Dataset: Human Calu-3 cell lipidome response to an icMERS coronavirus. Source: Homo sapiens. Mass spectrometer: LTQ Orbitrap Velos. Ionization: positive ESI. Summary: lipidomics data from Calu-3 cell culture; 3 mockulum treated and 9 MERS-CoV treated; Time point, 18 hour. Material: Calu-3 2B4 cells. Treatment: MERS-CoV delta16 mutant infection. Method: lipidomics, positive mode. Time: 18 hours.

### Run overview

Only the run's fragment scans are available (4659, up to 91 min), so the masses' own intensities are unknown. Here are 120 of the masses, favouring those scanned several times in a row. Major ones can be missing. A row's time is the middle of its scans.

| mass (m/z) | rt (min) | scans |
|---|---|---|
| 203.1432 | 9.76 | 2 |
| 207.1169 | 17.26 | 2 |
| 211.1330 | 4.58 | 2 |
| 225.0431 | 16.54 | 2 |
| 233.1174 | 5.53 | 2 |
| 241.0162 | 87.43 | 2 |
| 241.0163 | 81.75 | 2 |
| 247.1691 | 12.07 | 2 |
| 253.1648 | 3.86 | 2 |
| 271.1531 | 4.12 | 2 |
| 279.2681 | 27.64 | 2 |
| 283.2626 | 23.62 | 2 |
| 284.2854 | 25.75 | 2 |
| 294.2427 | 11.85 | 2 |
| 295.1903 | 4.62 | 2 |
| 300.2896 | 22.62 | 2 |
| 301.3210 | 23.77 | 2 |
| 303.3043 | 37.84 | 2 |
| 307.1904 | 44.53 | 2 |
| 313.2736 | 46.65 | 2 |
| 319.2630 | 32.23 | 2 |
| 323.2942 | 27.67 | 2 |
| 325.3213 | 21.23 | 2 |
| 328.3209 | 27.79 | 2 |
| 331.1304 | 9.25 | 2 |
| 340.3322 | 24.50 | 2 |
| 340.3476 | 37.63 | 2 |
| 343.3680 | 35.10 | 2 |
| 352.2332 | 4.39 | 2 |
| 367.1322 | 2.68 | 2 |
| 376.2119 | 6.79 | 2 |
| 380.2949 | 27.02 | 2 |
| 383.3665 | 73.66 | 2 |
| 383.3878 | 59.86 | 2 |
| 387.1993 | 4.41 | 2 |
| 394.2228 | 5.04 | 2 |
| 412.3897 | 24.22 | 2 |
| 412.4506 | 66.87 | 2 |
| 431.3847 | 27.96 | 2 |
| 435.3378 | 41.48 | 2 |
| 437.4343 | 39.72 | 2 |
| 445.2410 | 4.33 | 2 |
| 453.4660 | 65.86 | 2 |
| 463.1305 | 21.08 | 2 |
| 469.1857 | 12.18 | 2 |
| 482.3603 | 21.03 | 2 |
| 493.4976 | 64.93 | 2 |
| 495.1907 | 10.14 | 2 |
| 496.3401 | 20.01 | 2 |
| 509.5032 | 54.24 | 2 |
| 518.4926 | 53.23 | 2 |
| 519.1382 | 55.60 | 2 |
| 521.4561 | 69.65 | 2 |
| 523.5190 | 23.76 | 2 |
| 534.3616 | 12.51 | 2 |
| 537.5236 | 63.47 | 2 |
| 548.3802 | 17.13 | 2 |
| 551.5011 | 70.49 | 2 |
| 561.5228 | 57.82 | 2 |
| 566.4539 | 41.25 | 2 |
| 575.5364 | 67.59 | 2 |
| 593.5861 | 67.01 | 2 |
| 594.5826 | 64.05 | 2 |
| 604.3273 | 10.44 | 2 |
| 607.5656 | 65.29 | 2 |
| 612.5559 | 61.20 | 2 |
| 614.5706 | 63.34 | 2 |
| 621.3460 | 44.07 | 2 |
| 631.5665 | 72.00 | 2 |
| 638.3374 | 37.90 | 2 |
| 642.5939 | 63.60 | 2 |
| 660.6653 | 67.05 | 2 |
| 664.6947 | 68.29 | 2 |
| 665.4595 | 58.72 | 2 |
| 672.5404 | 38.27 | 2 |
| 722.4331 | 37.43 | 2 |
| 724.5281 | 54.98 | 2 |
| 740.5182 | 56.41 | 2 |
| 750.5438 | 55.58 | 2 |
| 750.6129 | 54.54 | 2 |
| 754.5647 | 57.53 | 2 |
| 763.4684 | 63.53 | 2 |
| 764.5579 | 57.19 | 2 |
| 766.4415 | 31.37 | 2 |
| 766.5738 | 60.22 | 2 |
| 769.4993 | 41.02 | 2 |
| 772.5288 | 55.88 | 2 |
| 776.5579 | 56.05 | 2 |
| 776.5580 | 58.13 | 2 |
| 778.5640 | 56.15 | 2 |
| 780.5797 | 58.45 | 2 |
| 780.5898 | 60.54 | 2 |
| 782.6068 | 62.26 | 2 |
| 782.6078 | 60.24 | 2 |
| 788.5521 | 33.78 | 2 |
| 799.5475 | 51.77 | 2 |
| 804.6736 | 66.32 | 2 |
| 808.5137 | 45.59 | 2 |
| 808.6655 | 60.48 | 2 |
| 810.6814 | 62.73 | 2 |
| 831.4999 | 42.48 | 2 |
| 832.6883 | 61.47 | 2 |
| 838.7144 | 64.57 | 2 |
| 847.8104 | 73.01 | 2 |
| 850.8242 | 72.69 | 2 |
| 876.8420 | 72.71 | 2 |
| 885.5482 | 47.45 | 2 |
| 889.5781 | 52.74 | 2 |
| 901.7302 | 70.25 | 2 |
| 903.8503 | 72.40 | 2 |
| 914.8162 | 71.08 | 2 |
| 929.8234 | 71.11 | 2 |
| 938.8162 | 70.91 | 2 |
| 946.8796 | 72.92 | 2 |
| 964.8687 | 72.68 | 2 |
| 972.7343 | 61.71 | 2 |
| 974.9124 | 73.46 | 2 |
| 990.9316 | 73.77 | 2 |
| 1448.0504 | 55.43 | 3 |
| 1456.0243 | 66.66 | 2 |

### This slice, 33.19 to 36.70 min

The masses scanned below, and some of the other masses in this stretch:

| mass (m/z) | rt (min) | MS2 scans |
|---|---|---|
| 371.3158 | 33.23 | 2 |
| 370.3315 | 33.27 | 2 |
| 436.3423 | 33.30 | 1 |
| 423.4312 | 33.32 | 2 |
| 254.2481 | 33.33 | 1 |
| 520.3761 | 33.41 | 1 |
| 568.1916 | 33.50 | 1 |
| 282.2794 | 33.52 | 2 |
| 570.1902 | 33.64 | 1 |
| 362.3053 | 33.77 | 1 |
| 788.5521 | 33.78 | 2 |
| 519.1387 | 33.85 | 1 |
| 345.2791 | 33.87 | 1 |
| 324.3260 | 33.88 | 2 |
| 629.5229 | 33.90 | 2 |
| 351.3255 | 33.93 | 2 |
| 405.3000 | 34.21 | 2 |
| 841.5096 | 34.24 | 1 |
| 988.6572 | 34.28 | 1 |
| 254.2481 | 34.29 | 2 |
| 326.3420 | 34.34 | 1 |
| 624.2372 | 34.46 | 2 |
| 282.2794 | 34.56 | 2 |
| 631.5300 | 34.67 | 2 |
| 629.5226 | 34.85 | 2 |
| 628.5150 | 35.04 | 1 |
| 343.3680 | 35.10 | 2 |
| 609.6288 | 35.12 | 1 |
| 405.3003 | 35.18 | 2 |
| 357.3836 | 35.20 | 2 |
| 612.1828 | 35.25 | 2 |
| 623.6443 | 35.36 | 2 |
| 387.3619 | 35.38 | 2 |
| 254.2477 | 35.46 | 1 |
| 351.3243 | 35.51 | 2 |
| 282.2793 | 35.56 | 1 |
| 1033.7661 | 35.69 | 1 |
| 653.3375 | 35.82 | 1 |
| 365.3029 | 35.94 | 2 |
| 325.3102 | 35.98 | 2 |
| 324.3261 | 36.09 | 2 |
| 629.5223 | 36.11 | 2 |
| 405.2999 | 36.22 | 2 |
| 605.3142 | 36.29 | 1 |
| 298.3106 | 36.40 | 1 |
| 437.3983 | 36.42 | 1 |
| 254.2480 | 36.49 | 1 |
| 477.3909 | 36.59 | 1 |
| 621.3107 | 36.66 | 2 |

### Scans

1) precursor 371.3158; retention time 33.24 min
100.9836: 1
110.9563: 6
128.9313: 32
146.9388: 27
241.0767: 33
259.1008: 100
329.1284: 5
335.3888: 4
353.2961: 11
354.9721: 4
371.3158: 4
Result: The ion is C22H43O4+. A better scan would help confirm this. Some main peaks are unassigned, so the spectrum may be mixed.

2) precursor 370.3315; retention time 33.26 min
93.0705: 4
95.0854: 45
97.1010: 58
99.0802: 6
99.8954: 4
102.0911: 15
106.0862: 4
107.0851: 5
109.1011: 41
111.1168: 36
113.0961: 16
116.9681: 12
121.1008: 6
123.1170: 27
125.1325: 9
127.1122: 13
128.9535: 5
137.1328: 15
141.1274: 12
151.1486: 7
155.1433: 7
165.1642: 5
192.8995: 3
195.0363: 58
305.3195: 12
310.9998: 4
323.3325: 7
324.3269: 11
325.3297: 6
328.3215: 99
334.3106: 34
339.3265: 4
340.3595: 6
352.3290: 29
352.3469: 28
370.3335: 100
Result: C22H44NO3+; most likely C22H43NO3 as [M+H]+. No structure assigned. (p = 0.90).
Possible structures for C22H43NO3 [M+H]+ (probability): 2-acetamidoicosanoic acid, CCCCCCCCCCCCCCCCCCC(NC(C)=O)C(=O)O: 0.19 | none of these: 0.81
Annotated peaks: 370.3335 C22H44NO3+ precursor | 334.3106 C22H40NO+ (loss of 2 H2O) | 328.3215 C20H42NO2+ (loss of C2H2O) | 324.3269 C21H42NO+ (loss of CH2O2) | 165.1642 C12H21+ | 155.1433 C10H19O+ | 151.1486 C11H19+ | 141.1274 C9H17O+ | 137.1328 C10H17+ | 127.1122 C8H15O+ | 125.1325 C9H17+ | 123.1170 C9H15+ | 121.1008 C9H13+ | 113.0961 C7H13O+ | 111.1168 C8H15+ | 109.1011 C8H13+ | 107.0851 C8H11+ | 106.0862 C4H12NO2+ | 102.0911 C5H12NO+ | 99.0802 C6H11O+ | 97.1010 C7H13+ | 95.0854 C7H11+

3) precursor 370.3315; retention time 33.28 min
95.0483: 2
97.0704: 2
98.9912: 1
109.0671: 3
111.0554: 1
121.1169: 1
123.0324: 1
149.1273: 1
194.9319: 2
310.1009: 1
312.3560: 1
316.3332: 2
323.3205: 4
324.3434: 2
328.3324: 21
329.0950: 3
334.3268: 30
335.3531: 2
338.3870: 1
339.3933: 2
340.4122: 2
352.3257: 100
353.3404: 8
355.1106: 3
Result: Ion formula probably C22H44NO3+. A better scan would help confirm this.

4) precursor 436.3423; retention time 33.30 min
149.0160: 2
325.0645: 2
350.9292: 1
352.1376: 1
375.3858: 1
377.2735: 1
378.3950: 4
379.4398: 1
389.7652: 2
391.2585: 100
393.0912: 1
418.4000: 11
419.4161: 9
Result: Ion formula probably C26H46NO4+. Some main peaks are unassigned, so the spectrum may be mixed.

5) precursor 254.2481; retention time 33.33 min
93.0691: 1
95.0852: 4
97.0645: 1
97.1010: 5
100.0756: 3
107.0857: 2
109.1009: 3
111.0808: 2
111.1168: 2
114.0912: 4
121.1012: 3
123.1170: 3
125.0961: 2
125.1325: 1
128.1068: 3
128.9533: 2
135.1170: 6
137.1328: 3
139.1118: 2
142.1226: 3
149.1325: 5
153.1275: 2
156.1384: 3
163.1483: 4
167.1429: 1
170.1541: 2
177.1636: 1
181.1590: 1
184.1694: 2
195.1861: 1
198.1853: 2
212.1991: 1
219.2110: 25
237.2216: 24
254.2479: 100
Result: C16H32NO+; most likely C16H31NO as [M+H]+. No structure assigned. (p = 0.91). Likely class: Fatty Acyls.
Annotated peaks: 254.2479 C16H32NO+ precursor | 237.2216 C16H29O+ (loss of NH3) | 219.2110 C16H27+ (loss of H2O + NH3) | 198.1853 C12H24NO+ (loss of C4H8) | 184.1694 C11H22NO+ (loss of C5H10) | 177.1636 C13H21+ | 170.1541 C10H20NO+ (loss of C6H12) | 167.1429 C11H19O+ (loss of C5H13N) | 156.1384 C9H18NO+ (loss of C7H14) | 153.1275 C10H17O+ | 142.1226 C8H16NO+ | 139.1118 C9H15O+ | 137.1328 C10H17+ | 135.1170 C10H15+ | 128.1068 C7H14NO+ | 125.1325 C9H17+ | 125.0961 C8H13O+ | 123.1170 C9H15+ | 121.1012 C9H13+ | 114.0912 C6H12NO+ | 111.1168 C8H15+ | 111.0808 C7H11O+ | 109.1009 C8H13+ | 107.0857 C8H11+ | 100.0756 C5H10NO+ | 97.1010 C7H13+ | 97.0645 C6H9O+ | 95.0852 C7H11+

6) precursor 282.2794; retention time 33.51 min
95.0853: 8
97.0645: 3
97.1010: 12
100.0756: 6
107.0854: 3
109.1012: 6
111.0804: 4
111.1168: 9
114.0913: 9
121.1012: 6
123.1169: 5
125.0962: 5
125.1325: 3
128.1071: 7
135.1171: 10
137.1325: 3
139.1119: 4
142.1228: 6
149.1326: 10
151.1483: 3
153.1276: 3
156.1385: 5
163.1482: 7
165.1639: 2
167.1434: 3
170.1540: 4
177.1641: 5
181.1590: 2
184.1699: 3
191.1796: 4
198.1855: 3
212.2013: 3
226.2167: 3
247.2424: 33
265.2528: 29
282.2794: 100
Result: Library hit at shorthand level: FA 18:1 amide | C18H35NO | [M+H]+. (fatty acid amide).
Annotated peaks: 282.2794 C18H36NO+ precursor | 265.2528 C18H33O+ (loss of NH3) | 247.2424 C18H31+ (loss of H2O + NH3) | 226.2167 C14H28NO+ (loss of C4H8) | 212.2013 C13H26NO+ (loss of C5H10) | 198.1855 C12H24NO+ (loss of C6H12) | 184.1699 C11H22NO+ (loss of C7H14) | 181.1590 C12H21O+ | 170.1540 C10H20NO+ | 167.1434 C11H19O+ | 165.1639 C12H21+ | 156.1385 C9H18NO+ | 153.1276 C10H17O+ | 151.1483 C11H19+ | 149.1326 C11H17+ | 142.1228 C8H16NO+ | 139.1119 C9H15O+ | 137.1325 C10H17+ | 135.1171 C10H15+ | 128.1071 C7H14NO+ | 125.1325 C9H17+ | 125.0962 C8H13O+ | 123.1169 C9H15+ | 121.1012 C9H13+ | 114.0913 C6H12NO+ | 111.1168 C8H15+ | 111.0804 C7H11O+ | 109.1012 C8H13+ | 107.0854 C8H11+ | 100.0756 C5H10NO+ | 97.1010 C7H13+ | 97.0645 C6H9O+ | 95.0853 C7H11+

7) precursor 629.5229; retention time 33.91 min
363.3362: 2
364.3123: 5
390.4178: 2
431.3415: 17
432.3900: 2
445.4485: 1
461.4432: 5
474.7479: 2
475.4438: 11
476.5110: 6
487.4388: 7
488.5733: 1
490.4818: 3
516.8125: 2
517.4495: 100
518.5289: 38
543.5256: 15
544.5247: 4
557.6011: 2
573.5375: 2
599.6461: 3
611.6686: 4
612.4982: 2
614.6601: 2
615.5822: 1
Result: Formula candidates: C39H69N2O4+ 0.10. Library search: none.

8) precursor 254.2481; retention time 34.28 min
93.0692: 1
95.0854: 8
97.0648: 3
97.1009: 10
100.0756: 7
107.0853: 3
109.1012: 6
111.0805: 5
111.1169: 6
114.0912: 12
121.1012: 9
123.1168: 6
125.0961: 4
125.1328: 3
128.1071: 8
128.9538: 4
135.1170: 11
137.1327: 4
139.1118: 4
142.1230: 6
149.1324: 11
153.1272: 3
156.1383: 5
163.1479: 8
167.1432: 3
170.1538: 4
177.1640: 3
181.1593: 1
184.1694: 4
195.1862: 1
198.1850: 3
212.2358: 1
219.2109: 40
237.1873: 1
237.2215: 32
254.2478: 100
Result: C16H32NO+; most likely C16H31NO as [M+H]+. No structure assigned. (p = 0.91). Likely class: Fatty Acyls.
Annotated peaks: 254.2478 C16H32NO+ precursor | 237.2215 C16H29O+ (loss of NH3) | 219.2109 C16H27+ (loss of H2O + NH3) | 198.1850 C12H24NO+ (loss of C4H8) | 184.1694 C11H22NO+ (loss of C5H10) | 177.1640 C13H21+ | 170.1538 C10H20NO+ (loss of C6H12) | 167.1432 C11H19O+ (loss of C5H13N) | 156.1383 C9H18NO+ (loss of C7H14) | 153.1272 C10H17O+ | 142.1230 C8H16NO+ | 139.1118 C9H15O+ | 137.1327 C10H17+ | 135.1170 C10H15+ | 128.1071 C7H14NO+ | 125.1328 C9H17+ | 125.0961 C8H13O+ | 123.1168 C9H15+ | 121.1012 C9H13+ | 114.0912 C6H12NO+ | 111.1169 C8H15+ | 111.0805 C7H11O+ | 109.1012 C8H13+ | 107.0853 C8H11+ | 100.0756 C5H10NO+ | 97.1009 C7H13+ | 97.0648 C6H9O+ | 95.0854 C7H11+

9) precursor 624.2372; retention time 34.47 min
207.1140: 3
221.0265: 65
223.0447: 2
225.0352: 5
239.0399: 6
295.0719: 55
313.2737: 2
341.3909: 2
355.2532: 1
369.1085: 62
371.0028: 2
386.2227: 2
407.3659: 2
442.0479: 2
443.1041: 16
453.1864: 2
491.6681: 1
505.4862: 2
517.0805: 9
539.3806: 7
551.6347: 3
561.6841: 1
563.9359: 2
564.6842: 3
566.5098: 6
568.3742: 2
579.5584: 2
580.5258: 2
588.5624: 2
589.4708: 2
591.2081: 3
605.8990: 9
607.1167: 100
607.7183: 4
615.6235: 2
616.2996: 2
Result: Reads as siloxane background ion. A better scan would help confirm this. (p = 0.93)

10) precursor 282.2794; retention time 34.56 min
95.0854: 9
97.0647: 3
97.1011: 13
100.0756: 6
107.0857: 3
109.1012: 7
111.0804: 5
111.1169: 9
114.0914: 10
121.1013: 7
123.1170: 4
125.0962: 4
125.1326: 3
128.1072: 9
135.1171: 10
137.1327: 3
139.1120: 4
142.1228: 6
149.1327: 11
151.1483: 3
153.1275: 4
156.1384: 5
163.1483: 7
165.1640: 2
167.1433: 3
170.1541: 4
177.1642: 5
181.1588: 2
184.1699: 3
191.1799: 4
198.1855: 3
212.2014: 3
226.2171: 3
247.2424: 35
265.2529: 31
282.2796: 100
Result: FA 18:1 amide, C18H35NO, [M+H]+ (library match). The chain is known only by its carbons and double bonds. Belongs to fatty acid amide.
Annotated peaks: 282.2796 C18H36NO+ precursor | 265.2529 C18H33O+ (loss of NH3) | 247.2424 C18H31+ (loss of H2O + NH3) | 226.2171 C14H28NO+ (loss of C4H8) | 212.2014 C13H26NO+ (loss of C5H10) | 198.1855 C12H24NO+ (loss of C6H12) | 184.1699 C11H22NO+ (loss of C7H14) | 181.1588 C12H21O+ | 170.1541 C10H20NO+ | 167.1433 C11H19O+ | 165.1640 C12H21+ | 156.1384 C9H18NO+ | 153.1275 C10H17O+ | 151.1483 C11H19+ | 149.1327 C11H17+ | 142.1228 C8H16NO+ | 139.1120 C9H15O+ | 137.1327 C10H17+ | 135.1171 C10H15+ | 128.1072 C7H14NO+ | 125.1326 C9H17+ | 125.0962 C8H13O+ | 123.1170 C9H15+ | 121.1013 C9H13+ | 114.0914 C6H12NO+ | 111.1169 C8H15+ | 111.0804 C7H11O+ | 109.1012 C8H13+ | 107.0857 C8H11+ | 100.0756 C5H10NO+ | 97.1011 C7H13+ | 97.0647 C6H9O+ | 95.0854 C7H11+

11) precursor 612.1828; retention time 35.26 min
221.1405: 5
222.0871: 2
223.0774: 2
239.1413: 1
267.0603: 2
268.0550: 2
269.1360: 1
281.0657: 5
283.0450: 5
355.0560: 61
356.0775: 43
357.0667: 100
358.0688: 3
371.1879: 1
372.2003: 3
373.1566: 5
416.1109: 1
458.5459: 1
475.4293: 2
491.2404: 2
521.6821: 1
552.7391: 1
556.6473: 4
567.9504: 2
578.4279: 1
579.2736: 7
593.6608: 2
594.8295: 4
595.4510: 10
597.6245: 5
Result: Formula candidates: C29H30N3O12+ 0.09. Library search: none.

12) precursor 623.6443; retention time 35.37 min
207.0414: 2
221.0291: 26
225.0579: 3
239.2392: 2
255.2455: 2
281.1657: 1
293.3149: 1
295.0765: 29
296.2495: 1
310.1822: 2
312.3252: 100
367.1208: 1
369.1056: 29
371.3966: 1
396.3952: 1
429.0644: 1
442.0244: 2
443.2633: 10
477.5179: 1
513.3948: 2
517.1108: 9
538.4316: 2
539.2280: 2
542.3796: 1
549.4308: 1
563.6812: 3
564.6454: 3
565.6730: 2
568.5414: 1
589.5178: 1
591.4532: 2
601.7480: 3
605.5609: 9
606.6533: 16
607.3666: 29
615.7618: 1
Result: Ion formula probably C40H83N2O2+.

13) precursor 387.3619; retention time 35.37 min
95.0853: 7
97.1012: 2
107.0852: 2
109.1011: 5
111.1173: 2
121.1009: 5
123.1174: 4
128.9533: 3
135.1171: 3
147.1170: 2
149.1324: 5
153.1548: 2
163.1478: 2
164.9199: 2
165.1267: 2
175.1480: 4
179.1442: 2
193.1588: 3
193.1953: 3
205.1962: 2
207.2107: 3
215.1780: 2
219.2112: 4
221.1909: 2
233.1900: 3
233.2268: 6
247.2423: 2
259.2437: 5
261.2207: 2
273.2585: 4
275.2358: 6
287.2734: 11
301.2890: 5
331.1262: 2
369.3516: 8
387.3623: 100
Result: The ion is C27H47O+. (p = 1.00). Likely class: Steroids and steroid derivatives.
Annotated peaks: 387.3623 C27H47O+ precursor | 369.3516 C27H45+ (loss of H2O) | 301.2890 C22H37+ (loss of C5H10O) | 287.2734 C21H35+ | 273.2585 C20H33+ | 261.2207 C18H29O+ | 247.2423 C18H31+ | 233.2268 C17H29+ | 233.1900 C16H25O+ | 221.1909 C15H25O+ | 219.2112 C16H27+ | 207.2107 C15H27+ | 193.1953 C14H25+ | 193.1588 C13H21O+ | 175.1480 C13H19+ | 165.1267 C11H17O+ | 163.1478 C12H19+ | 149.1324 C11H17+ | 147.1170 C11H15+ | 135.1171 C10H15+ | 123.1174 C9H15+ | 121.1009 C9H13+ | 111.1173 C8H15+ | 109.1011 C8H13+ | 107.0852 C8H11+ | 97.1012 C7H13+ | 95.0853 C7H11+

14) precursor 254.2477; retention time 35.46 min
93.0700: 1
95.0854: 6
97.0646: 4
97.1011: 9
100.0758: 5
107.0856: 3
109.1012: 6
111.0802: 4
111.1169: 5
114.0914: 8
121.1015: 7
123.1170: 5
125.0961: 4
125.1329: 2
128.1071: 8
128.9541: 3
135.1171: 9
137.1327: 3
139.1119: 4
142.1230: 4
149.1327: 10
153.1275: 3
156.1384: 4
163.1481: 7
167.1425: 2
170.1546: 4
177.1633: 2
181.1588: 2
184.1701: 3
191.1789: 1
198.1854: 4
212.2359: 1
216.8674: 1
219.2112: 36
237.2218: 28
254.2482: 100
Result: C16H32NO+; most likely C16H31NO as [M+H]+. No structure assigned. (p = 0.91). Likely class: Fatty Acyls.
Annotated peaks: 254.2482 C16H32NO+ precursor | 237.2218 C16H29O+ (loss of NH3) | 219.2112 C16H27+ (loss of H2O + NH3) | 198.1854 C12H24NO+ (loss of C4H8) | 184.1701 C11H22NO+ (loss of C5H10) | 181.1588 C12H21O+ (loss of C4H11N) | 177.1633 C13H21+ | 170.1546 C10H20NO+ (loss of C6H12) | 167.1425 C11H19O+ (loss of C5H13N) | 156.1384 C9H18NO+ (loss of C7H14) | 153.1275 C10H17O+ | 142.1230 C8H16NO+ | 139.1119 C9H15O+ | 137.1327 C10H17+ | 135.1171 C10H15+ | 128.1071 C7H14NO+ | 125.1329 C9H17+ | 125.0961 C8H13O+ | 123.1170 C9H15+ | 121.1015 C9H13+ | 114.0914 C6H12NO+ | 111.1169 C8H15+ | 111.0802 C7H11O+ | 109.1012 C8H13+ | 107.0856 C8H11+ | 100.0758 C5H10NO+ | 97.1011 C7H13+ | 97.0646 C6H9O+ | 95.0854 C7H11+

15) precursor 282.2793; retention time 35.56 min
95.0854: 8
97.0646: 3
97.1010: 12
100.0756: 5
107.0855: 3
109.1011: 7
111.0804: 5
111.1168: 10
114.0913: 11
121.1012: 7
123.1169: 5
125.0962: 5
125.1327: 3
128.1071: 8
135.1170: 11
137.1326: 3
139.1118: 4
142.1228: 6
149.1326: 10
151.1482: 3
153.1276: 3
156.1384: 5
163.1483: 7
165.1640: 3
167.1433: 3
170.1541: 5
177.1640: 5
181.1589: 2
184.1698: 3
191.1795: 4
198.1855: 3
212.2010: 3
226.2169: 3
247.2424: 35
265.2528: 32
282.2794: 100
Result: FA 18:1 amide, C18H35NO, [M+H]+ (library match). Compound class: fatty acid amide.
Annotated peaks: 282.2794 C18H36NO+ precursor | 265.2528 C18H33O+ (loss of NH3) | 247.2424 C18H31+ (loss of H2O + NH3) | 226.2169 C14H28NO+ (loss of C4H8) | 212.2010 C13H26NO+ (loss of C5H10) | 198.1855 C12H24NO+ (loss of C6H12) | 184.1698 C11H22NO+ (loss of C7H14) | 181.1589 C12H21O+ | 170.1541 C10H20NO+ | 167.1433 C11H19O+ | 165.1640 C12H21+ | 156.1384 C9H18NO+ | 153.1276 C10H17O+ | 151.1482 C11H19+ | 149.1326 C11H17+ | 142.1228 C8H16NO+ | 139.1118 C9H15O+ | 137.1326 C10H17+ | 135.1170 C10H15+ | 128.1071 C7H14NO+ | 125.1327 C9H17+ | 125.0962 C8H13O+ | 123.1169 C9H15+ | 121.1012 C9H13+ | 114.0913 C6H12NO+ | 111.1168 C8H15+ | 111.0804 C7H11O+ | 109.1011 C8H13+ | 107.0855 C8H11+ | 100.0756 C5H10NO+ | 97.1010 C7H13+ | 97.0646 C6H9O+ | 95.0854 C7H11+

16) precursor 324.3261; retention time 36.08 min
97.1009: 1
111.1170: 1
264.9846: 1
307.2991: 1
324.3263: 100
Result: The ion is C21H42NO+. (p = 0.97).
Annotated peaks: 324.3263 C21H42NO+ precursor | 307.2991 C21H39O+ (loss of NH3) | 111.1170 C8H15+ | 97.1009 C7H13+

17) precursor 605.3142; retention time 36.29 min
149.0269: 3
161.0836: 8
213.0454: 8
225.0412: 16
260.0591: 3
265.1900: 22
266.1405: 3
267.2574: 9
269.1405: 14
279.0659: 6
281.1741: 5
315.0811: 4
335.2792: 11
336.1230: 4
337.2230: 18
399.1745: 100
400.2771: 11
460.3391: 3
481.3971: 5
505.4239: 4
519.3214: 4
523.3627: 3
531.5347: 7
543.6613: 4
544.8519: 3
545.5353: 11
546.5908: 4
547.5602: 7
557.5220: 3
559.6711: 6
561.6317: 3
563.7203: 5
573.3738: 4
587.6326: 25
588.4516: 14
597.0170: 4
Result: Ion formula probably C33H51O6P2+. A better scan would help confirm this.

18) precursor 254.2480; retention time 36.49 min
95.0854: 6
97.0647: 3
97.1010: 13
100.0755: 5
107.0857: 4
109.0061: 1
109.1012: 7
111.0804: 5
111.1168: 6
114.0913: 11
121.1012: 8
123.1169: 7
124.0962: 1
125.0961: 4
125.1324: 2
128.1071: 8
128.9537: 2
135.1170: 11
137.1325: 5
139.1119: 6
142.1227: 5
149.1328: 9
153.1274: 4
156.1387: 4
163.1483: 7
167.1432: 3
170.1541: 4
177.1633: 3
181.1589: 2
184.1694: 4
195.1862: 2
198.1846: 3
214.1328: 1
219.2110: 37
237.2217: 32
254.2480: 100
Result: C16H32NO+; most likely C16H31NO as [M+H]+. No structure assigned. (p = 0.91). Likely class: Fatty Acyls.
Annotated peaks: 254.2480 C16H32NO+ precursor | 237.2217 C16H29O+ (loss of NH3) | 219.2110 C16H27+ (loss of H2O + NH3) | 198.1846 C12H24NO+ (loss of C4H8) | 184.1694 C11H22NO+ (loss of C5H10) | 181.1589 C12H21O+ (loss of C4H11N) | 177.1633 C13H21+ | 170.1541 C10H20NO+ (loss of C6H12) | 167.1432 C11H19O+ (loss of C5H13N) | 156.1387 C9H18NO+ (loss of C7H14) | 153.1274 C10H17O+ | 142.1227 C8H16NO+ | 139.1119 C9H15O+ | 137.1325 C10H17+ | 135.1170 C10H15+ | 128.1071 C7H14NO+ | 125.1324 C9H17+ | 125.0961 C8H13O+ | 123.1169 C9H15+ | 121.1012 C9H13+ | 114.0913 C6H12NO+ | 111.1168 C8H15+ | 111.0804 C7H11O+ | 109.1012 C8H13+ | 107.0857 C8H11+ | 100.0755 C5H10NO+ | 97.1010 C7H13+ | 97.0647 C6H9O+ | 95.0854 C7H11+

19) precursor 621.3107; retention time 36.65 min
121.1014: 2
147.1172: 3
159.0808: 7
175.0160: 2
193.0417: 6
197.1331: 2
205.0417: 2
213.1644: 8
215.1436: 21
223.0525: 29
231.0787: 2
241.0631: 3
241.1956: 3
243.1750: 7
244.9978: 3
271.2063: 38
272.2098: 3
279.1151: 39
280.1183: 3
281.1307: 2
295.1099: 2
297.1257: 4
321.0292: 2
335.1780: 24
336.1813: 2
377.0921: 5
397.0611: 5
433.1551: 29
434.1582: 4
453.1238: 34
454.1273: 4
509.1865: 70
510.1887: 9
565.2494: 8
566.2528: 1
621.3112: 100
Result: C33H51O7P2+; most likely C33H50O7P2 as [M+H]+. No structure assigned. (p = 0.96). Likely class: Benzene and substituted derivatives.
Annotated peaks: 621.3112 C33H51O7P2+ precursor | 565.2494 C29H43O7P2+ (loss of C4H8) | 509.1865 C25H35O7P2+ | 453.1238 C21H27O7P2+ | 433.1551 C19H31O7P2+ | 397.0611 C17H19O7P2+ | 377.0921 C15H23O7P2+ | 335.1780 C19H28O3P+ | 297.1257 C15H22O4P+ | 279.1151 C15H20O3P+ | 271.2063 C19H27O+ | 243.1750 C17H23O+ | 241.1956 C18H25+ | 241.0631 C11H14O4P+ | 223.0525 C11H12O3P+ | 215.1436 C15H19O+ | 213.1644 C16H21+ | 159.0808 C11H11O+ | 147.1172 C11H15+

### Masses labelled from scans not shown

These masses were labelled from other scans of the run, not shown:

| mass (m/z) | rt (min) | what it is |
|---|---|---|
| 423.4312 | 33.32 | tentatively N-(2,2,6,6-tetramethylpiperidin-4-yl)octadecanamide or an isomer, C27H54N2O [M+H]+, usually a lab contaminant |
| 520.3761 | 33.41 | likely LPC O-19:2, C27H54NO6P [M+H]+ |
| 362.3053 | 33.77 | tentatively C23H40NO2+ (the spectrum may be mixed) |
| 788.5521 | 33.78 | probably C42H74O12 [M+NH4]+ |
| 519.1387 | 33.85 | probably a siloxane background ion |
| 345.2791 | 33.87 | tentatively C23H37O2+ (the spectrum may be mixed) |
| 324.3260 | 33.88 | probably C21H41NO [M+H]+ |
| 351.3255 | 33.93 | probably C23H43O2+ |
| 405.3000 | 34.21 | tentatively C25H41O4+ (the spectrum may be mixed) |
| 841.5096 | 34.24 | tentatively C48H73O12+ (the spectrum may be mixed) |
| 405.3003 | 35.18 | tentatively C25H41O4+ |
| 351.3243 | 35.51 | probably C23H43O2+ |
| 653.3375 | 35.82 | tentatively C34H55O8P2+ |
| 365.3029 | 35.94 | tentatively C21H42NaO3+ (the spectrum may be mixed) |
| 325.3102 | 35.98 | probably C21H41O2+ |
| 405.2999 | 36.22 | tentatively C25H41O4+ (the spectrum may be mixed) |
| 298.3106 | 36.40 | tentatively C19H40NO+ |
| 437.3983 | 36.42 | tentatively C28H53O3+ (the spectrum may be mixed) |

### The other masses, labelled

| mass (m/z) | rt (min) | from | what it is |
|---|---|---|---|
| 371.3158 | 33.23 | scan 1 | probably C22H43O4+ (the spectrum may be mixed) |
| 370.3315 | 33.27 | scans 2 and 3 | probably C22H43NO3 [M+H]+ |
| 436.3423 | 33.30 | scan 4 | tentatively C26H46NO4+ (the spectrum may be mixed) |
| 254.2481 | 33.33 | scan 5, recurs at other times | probably C16H31NO [M+H]+ (perhaps background, or a peak's tail) |
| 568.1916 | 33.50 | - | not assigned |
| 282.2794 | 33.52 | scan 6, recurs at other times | putatively FA 18:1 amide, C18H35NO [M+H]+, usually a lab contaminant (perhaps background, or a peak's tail) |
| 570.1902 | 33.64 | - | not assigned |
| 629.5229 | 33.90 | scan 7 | not assigned |
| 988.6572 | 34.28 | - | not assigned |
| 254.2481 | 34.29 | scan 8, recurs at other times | probably C16H31NO [M+H]+ (perhaps background, or a peak's tail) |
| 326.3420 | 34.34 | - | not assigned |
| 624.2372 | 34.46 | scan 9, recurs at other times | probably a siloxane background ion (perhaps background, or a peak's tail) |
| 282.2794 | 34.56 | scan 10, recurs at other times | putatively FA 18:1 amide, C18H35NO [M+H]+, usually a lab contaminant (perhaps background, or a peak's tail) |
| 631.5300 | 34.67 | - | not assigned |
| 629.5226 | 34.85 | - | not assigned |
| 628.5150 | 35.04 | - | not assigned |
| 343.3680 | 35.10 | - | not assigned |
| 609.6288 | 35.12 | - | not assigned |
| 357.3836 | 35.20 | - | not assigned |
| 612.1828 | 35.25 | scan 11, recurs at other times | not assigned (perhaps background, or a peak's tail) |
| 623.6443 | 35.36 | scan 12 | tentatively C40H83N2O2+ |
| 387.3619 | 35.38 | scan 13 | C27H47O+ |
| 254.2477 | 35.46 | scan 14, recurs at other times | probably C16H31NO [M+H]+ (perhaps background, or a peak's tail) |
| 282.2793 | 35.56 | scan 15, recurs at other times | putatively FA 18:1 amide, C18H35NO [M+H]+, usually a lab contaminant (perhaps background, or a peak's tail) |
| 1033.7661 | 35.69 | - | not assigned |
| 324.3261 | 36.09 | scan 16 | C21H42NO+ |
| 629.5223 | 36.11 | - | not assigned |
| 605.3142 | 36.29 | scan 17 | tentatively C33H51O6P2+ |
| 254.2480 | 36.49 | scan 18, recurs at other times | probably C16H31NO [M+H]+ (perhaps background, or a peak's tail) |
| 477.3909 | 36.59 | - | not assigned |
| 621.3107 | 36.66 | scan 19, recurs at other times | probably C33H50O7P2 [M+H]+ (perhaps background, or a peak's tail) |